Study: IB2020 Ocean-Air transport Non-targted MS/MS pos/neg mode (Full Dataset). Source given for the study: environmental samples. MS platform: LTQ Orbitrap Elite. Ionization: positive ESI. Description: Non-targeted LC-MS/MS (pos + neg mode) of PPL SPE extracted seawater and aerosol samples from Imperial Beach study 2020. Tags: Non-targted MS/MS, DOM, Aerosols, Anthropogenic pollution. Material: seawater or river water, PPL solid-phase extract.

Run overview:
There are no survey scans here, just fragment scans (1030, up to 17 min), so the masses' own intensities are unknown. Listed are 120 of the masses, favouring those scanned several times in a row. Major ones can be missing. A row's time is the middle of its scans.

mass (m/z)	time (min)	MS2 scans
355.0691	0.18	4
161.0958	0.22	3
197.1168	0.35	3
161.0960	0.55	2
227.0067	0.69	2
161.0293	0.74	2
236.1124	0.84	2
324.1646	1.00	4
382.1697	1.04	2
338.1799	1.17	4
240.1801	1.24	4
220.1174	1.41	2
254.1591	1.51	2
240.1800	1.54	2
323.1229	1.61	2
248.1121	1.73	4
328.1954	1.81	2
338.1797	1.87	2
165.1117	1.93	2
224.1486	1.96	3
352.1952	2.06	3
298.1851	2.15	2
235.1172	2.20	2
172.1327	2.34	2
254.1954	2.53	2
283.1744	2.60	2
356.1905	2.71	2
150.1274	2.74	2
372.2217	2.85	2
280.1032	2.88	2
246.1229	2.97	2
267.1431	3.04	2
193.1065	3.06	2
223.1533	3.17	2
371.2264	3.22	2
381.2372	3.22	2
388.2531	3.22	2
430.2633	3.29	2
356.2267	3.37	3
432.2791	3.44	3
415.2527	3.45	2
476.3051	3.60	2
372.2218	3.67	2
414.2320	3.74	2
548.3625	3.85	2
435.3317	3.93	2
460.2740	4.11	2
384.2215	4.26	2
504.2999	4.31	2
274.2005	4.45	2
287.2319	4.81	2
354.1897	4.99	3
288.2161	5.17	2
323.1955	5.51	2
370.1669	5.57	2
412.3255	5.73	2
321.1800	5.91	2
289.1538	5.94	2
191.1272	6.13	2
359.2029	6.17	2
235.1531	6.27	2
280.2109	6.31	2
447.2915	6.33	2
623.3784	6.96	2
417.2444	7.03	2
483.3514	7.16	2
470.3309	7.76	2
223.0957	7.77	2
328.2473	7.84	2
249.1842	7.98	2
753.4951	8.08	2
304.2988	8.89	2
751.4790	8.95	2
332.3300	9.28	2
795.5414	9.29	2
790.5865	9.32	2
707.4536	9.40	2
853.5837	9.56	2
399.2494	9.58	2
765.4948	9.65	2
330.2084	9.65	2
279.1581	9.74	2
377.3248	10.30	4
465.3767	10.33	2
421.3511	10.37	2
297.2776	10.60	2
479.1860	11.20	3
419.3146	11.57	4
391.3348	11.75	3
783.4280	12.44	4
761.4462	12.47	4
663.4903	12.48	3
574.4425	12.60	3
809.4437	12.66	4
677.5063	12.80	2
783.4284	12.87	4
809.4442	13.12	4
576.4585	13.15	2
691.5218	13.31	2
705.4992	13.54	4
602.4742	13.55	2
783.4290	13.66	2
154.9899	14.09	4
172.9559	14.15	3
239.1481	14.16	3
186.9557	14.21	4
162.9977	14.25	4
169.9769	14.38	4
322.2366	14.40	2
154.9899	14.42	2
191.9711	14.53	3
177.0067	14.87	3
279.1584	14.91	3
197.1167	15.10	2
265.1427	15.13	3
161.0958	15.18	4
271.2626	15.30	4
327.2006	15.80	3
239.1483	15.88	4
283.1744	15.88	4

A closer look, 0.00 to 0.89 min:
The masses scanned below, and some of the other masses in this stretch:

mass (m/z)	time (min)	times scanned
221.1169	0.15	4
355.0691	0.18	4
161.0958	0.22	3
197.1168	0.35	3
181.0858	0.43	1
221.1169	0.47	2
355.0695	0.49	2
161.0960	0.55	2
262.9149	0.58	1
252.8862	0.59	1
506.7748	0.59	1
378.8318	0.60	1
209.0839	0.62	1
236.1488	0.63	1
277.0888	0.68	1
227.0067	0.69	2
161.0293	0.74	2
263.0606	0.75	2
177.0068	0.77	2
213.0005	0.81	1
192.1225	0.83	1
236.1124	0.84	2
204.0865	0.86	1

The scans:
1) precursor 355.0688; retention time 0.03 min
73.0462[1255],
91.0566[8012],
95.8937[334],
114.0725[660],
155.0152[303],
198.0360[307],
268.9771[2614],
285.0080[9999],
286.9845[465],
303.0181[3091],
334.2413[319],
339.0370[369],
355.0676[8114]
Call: Likely siloxane background ion. (p = 0.95)

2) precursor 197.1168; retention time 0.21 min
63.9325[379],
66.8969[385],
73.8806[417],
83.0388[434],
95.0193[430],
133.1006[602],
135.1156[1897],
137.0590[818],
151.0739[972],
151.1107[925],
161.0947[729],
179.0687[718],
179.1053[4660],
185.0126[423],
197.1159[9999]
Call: [M+H]+ of C11H16O3; probably Loliolide, CC1(C)CC(O)CC2(C)OC(=O)C=C12 or a near isomer. (p = 0.80).
Possible structures for C11H16O3 [M+H]+ (probability):
0.42 Loliolide, CC1(C)CC(O)CC2(C)OC(=O)C=C12
0.58 something else
Peak formulas, by exact mass:
197.1159 C11H17O3+ (precursor)
179.1053 C11H15O2+ (H2O lost)
161.0947 C11H13O+ (2 H2O lost)
151.1107 C10H15O+ (CH2O2 lost)
151.0739 C9H11O2+ (C2H6O lost)
137.0590 C8H9O2+ (C3H8O lost)
135.1156 C10H15+ (CH2O3 lost)
133.1006 C10H13+ (CH2O2 + H2O lost)

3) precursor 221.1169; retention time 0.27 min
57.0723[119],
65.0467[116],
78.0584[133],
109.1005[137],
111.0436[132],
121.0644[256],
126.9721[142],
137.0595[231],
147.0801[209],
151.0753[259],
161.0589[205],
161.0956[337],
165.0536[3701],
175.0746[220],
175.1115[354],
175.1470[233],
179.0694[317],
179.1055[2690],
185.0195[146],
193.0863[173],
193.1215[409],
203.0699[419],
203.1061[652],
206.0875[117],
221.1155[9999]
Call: Likely formula C13H16O3 ([M+H]+, ion C13H17O3+). (p = 0.79).
Peak formulas, by exact mass:
221.1155 C13H17O3+ (precursor)
203.1061 C13H15O2+ (H2O lost)
193.1215 C12H17O2+ (CO lost)
179.1055 C11H15O2+ (C2H2O lost)
179.0694 C10H11O3+ (C3H6 lost)
175.1115 C12H15O+ (CH2O2 lost)
175.0746 C11H11O2+ (C2H6O lost)
165.0536 C9H9O3+ (C4H8 lost)
161.0956 C11H13O+ (C2H4O2 lost)
161.0589 C10H9O2+ (C3H8O lost)
151.0753 C9H11O2+ (C4H6O lost)
147.0801 C10H11O+ (C3H6O2 lost)
137.0595 C8H9O2+ (C5H8O lost)
121.0644 C8H9O+ (C5H8O2 lost)

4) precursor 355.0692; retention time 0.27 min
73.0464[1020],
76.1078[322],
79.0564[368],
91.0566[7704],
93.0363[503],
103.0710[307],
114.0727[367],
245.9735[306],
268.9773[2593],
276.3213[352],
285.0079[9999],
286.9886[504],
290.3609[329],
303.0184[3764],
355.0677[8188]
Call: Likely siloxane background ion. (p = 0.95)

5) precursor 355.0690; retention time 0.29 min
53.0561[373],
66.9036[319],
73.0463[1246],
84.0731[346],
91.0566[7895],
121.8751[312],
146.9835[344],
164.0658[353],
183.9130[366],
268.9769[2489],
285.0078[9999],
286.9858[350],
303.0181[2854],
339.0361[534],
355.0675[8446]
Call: Likely siloxane background ion. (p = 0.95)

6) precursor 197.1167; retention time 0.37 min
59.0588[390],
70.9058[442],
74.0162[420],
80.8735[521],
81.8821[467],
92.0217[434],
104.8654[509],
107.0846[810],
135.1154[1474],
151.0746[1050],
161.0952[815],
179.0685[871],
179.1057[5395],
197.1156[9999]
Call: [M+H]+ of C11H16O3; probably Loliolide, CC1(C)CC(O)CC2(C)OC(=O)C=C12 or a near isomer. (p = 0.78).
Possible structures for C11H16O3 [M+H]+ (probability):
0.43 Loliolide, CC1(C)CC(O)CC2(C)OC(=O)C=C12
0.57 something else
Peak formulas, by exact mass:
197.1156 C11H17O3+ (precursor)
179.1057 C11H15O2+ (H2O lost)
161.0952 C11H13O+ (2 H2O lost)
151.0746 C9H11O2+ (C2H6O lost)
135.1154 C10H15+ (CH2O3 lost)
107.0846 C8H11+ (C3H6O3 lost)

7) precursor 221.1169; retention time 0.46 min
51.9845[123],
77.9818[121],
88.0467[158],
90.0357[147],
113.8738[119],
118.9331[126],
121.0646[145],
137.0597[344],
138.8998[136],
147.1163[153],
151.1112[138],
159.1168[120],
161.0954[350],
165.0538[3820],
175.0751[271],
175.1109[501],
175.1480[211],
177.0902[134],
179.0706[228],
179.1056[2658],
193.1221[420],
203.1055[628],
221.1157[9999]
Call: Likely formula C13H16O3 ([M+H]+, ion C13H17O3+). (p = 0.78).
Peak formulas, by exact mass:
221.1157 C13H17O3+ (precursor)
203.1055 C13H15O2+ (H2O lost)
193.1221 C12H17O2+ (CO lost)
179.1056 C11H15O2+ (C2H2O lost)
175.1109 C12H15O+ (CH2O2 lost)
175.0751 C11H11O2+ (C2H6O lost)
165.0538 C9H9O3+ (C4H8 lost)
161.0954 C11H13O+ (C2H4O2 lost)
147.1163 C11H15+ (C2H2O3 lost)
137.0597 C8H9O2+ (C5H8O lost)

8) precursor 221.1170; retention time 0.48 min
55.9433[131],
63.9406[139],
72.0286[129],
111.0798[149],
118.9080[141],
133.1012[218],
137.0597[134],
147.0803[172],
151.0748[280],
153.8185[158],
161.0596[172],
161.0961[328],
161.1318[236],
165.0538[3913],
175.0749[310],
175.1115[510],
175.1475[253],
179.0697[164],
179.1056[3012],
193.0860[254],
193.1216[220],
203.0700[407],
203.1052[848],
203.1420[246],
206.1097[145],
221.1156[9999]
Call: Likely formula C13H16O3 ([M+H]+, ion C13H17O3+). (p = 0.79).
Peak formulas, by exact mass:
221.1156 C13H17O3+ (precursor)
203.1052 C13H15O2+ (H2O lost)
193.1216 C12H17O2+ (CO lost)
179.1056 C11H15O2+ (C2H2O lost)
179.0697 C10H11O3+ (C3H6 lost)
175.1115 C12H15O+ (CH2O2 lost)
175.0749 C11H11O2+ (C2H6O lost)
165.0538 C9H9O3+ (C4H8 lost)
161.0961 C11H13O+ (C2H4O2 lost)
161.0596 C10H9O2+ (C3H8O lost)
151.0748 C9H11O2+ (C4H6O lost)
147.0803 C10H11O+ (C3H6O2 lost)
133.1012 C10H13+ (C3H4O3 lost)

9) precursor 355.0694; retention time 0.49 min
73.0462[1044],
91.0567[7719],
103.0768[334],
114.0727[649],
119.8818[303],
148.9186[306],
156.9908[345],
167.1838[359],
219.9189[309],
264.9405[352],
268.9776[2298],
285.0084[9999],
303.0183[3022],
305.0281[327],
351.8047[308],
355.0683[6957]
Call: Likely siloxane background ion. (p = 0.95)

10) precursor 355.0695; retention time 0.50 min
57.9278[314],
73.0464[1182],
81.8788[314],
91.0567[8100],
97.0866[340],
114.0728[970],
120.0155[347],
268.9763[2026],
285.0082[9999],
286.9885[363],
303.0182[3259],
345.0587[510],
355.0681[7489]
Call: Likely siloxane background ion. (p = 0.95)

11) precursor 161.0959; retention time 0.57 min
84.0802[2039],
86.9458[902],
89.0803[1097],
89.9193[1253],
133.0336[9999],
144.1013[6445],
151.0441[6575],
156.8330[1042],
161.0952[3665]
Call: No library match. No formula scored well. By mass alone: 84.0802 C5H10N+.

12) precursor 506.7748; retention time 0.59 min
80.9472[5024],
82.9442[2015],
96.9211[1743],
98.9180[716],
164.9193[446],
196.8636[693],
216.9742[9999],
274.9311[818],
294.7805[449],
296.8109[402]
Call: Likely inorganic or metal-containing ion. (p = 0.65)

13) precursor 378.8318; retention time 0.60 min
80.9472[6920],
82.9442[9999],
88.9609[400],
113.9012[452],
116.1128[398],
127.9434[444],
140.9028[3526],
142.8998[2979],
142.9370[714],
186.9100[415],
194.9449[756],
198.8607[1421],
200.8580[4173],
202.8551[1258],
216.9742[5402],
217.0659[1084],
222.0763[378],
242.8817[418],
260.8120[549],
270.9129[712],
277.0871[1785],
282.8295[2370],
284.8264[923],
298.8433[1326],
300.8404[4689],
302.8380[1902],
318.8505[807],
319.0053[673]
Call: Likely inorganic or metal-containing ion. (p = 0.65)

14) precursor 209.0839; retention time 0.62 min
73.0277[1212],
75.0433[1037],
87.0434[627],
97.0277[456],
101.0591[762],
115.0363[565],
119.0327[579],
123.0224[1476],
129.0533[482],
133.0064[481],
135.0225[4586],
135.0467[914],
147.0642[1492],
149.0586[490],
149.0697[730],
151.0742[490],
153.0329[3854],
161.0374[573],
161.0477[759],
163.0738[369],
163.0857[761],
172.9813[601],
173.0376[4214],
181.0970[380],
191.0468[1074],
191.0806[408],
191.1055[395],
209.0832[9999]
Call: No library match. No formula scored well. By mass alone: 147.0642 C6H11O4+, 101.0591 C5H9O2+, 87.0434 C4H7O2+, 75.0433 C3H7O2+, 73.0277 C3H5O2+.

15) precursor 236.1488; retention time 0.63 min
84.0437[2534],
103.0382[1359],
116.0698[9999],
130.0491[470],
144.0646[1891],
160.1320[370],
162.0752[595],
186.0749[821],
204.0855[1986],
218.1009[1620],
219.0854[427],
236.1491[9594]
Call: Best ion formula, uncertain: C10H22NO5+. (p = 0.64).
Peak formulas, by exact mass:
236.1491 C10H22NO5+ (precursor)
162.0752 C6H12NO4+ (C4H10O lost)
116.0698 C5H10NO2+ (C5H12O3 lost)
103.0382 C4H7O3+ (C6H15NO2 lost)
84.0437 C4H6NO+

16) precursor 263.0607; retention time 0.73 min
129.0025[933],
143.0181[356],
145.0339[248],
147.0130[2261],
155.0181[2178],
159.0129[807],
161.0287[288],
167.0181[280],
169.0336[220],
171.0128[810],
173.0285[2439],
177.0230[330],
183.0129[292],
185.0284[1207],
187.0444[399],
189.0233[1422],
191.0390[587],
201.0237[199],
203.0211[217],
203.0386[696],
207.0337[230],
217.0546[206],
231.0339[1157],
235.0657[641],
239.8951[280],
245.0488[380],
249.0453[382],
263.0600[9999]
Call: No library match. No formula scored well. Precursor loses H2O to 245.0488, CO to 235.0657, CH4O to 231.0339, C2H4O2 to 203.0386.

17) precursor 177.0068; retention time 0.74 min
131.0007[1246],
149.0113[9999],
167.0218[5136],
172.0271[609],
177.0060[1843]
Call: Likely metal adduct ion. (p = 0.89)

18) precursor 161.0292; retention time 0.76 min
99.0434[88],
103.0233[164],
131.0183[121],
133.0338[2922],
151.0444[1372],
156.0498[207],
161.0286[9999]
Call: Likely magnesium adduct ion: MgC4H9O5+. A better scan would help confirm this. (p = 0.92)

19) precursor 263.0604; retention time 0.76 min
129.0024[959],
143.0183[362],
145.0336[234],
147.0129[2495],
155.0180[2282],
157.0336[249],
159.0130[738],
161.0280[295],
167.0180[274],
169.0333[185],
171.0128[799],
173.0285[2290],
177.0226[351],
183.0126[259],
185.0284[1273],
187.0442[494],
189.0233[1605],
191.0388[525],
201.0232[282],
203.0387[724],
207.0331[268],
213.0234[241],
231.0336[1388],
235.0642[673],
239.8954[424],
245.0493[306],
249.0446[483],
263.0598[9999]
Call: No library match. No formula scored well. Precursor loses H2O to 245.0493, CO to 235.0642, CH4O to 231.0336, C2H4O2 to 203.0387.

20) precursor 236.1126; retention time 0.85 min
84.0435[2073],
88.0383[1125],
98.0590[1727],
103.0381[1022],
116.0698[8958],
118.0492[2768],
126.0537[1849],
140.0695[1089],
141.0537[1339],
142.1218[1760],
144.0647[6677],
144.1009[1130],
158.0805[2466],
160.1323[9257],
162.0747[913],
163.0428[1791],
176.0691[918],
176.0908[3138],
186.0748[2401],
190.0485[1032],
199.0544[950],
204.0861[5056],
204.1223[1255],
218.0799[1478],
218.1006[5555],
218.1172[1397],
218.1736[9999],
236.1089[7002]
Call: Likely formula C9H17NO6 ([M+H]+, ion C9H18NO6+). (p = 0.93).
Peak formulas, by exact mass:
236.1089 C9H18NO6+ (precursor)
218.1006 C9H16NO5+ (H2O lost)
204.0861 C8H14NO5+ (CH4O lost)
186.0748 C8H12NO4+
176.0908 C7H14NO4+ (C2H4O2 lost)
162.0747 C6H12NO4+ (C3H6O2 lost)
158.0805 C7H12NO3+ (C2H6O3 lost)
144.1009 C7H14NO2+ (C2H4O4 lost)
144.0647 C6H10NO3+ (C3H8O3 lost)
141.0537 C7H9O3+
140.0695 C7H10NO2+
126.0537 C6H8NO2+
118.0492 C4H8NO3+ (C5H10O3 lost)
116.0698 C5H10NO2+ (C4H8O4 lost)
103.0381 C4H7O3+ (C5H11NO3 lost)
98.0590 C5H8NO+ (C4H10O5 lost)
88.0383 C3H6NO2+ (C6H12O4 lost)
84.0435 C4H6NO+ (C5H12O5 lost)

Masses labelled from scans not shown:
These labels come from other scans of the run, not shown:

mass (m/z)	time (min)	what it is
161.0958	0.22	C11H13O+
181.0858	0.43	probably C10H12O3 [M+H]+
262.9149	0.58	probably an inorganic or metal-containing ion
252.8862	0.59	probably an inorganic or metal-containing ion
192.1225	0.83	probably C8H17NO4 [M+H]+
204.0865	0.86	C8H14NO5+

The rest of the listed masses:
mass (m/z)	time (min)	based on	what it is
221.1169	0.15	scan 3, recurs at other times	probably C13H16O3 [M+H]+ (perhaps background, or a peak's tail)
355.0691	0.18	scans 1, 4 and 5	probably a siloxane background ion
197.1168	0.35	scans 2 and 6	likely Loliolide or an isomer, C11H16O3 [M+H]+
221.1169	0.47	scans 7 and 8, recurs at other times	probably C13H16O3 [M+H]+ (perhaps background, or a peak's tail)
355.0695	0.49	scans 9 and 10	probably a siloxane background ion
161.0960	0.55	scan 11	unknown
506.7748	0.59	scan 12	probably an inorganic or metal-containing ion
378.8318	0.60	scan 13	probably an inorganic or metal-containing ion
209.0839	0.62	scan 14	unknown
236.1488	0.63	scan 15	tentatively C10H22NO5+
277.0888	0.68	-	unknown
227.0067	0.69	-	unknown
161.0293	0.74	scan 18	probably a magnesium adduct ion
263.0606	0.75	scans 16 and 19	unknown
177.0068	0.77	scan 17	probably a metal adduct ion
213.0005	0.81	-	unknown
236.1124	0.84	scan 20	probably C9H17NO6 [M+H]+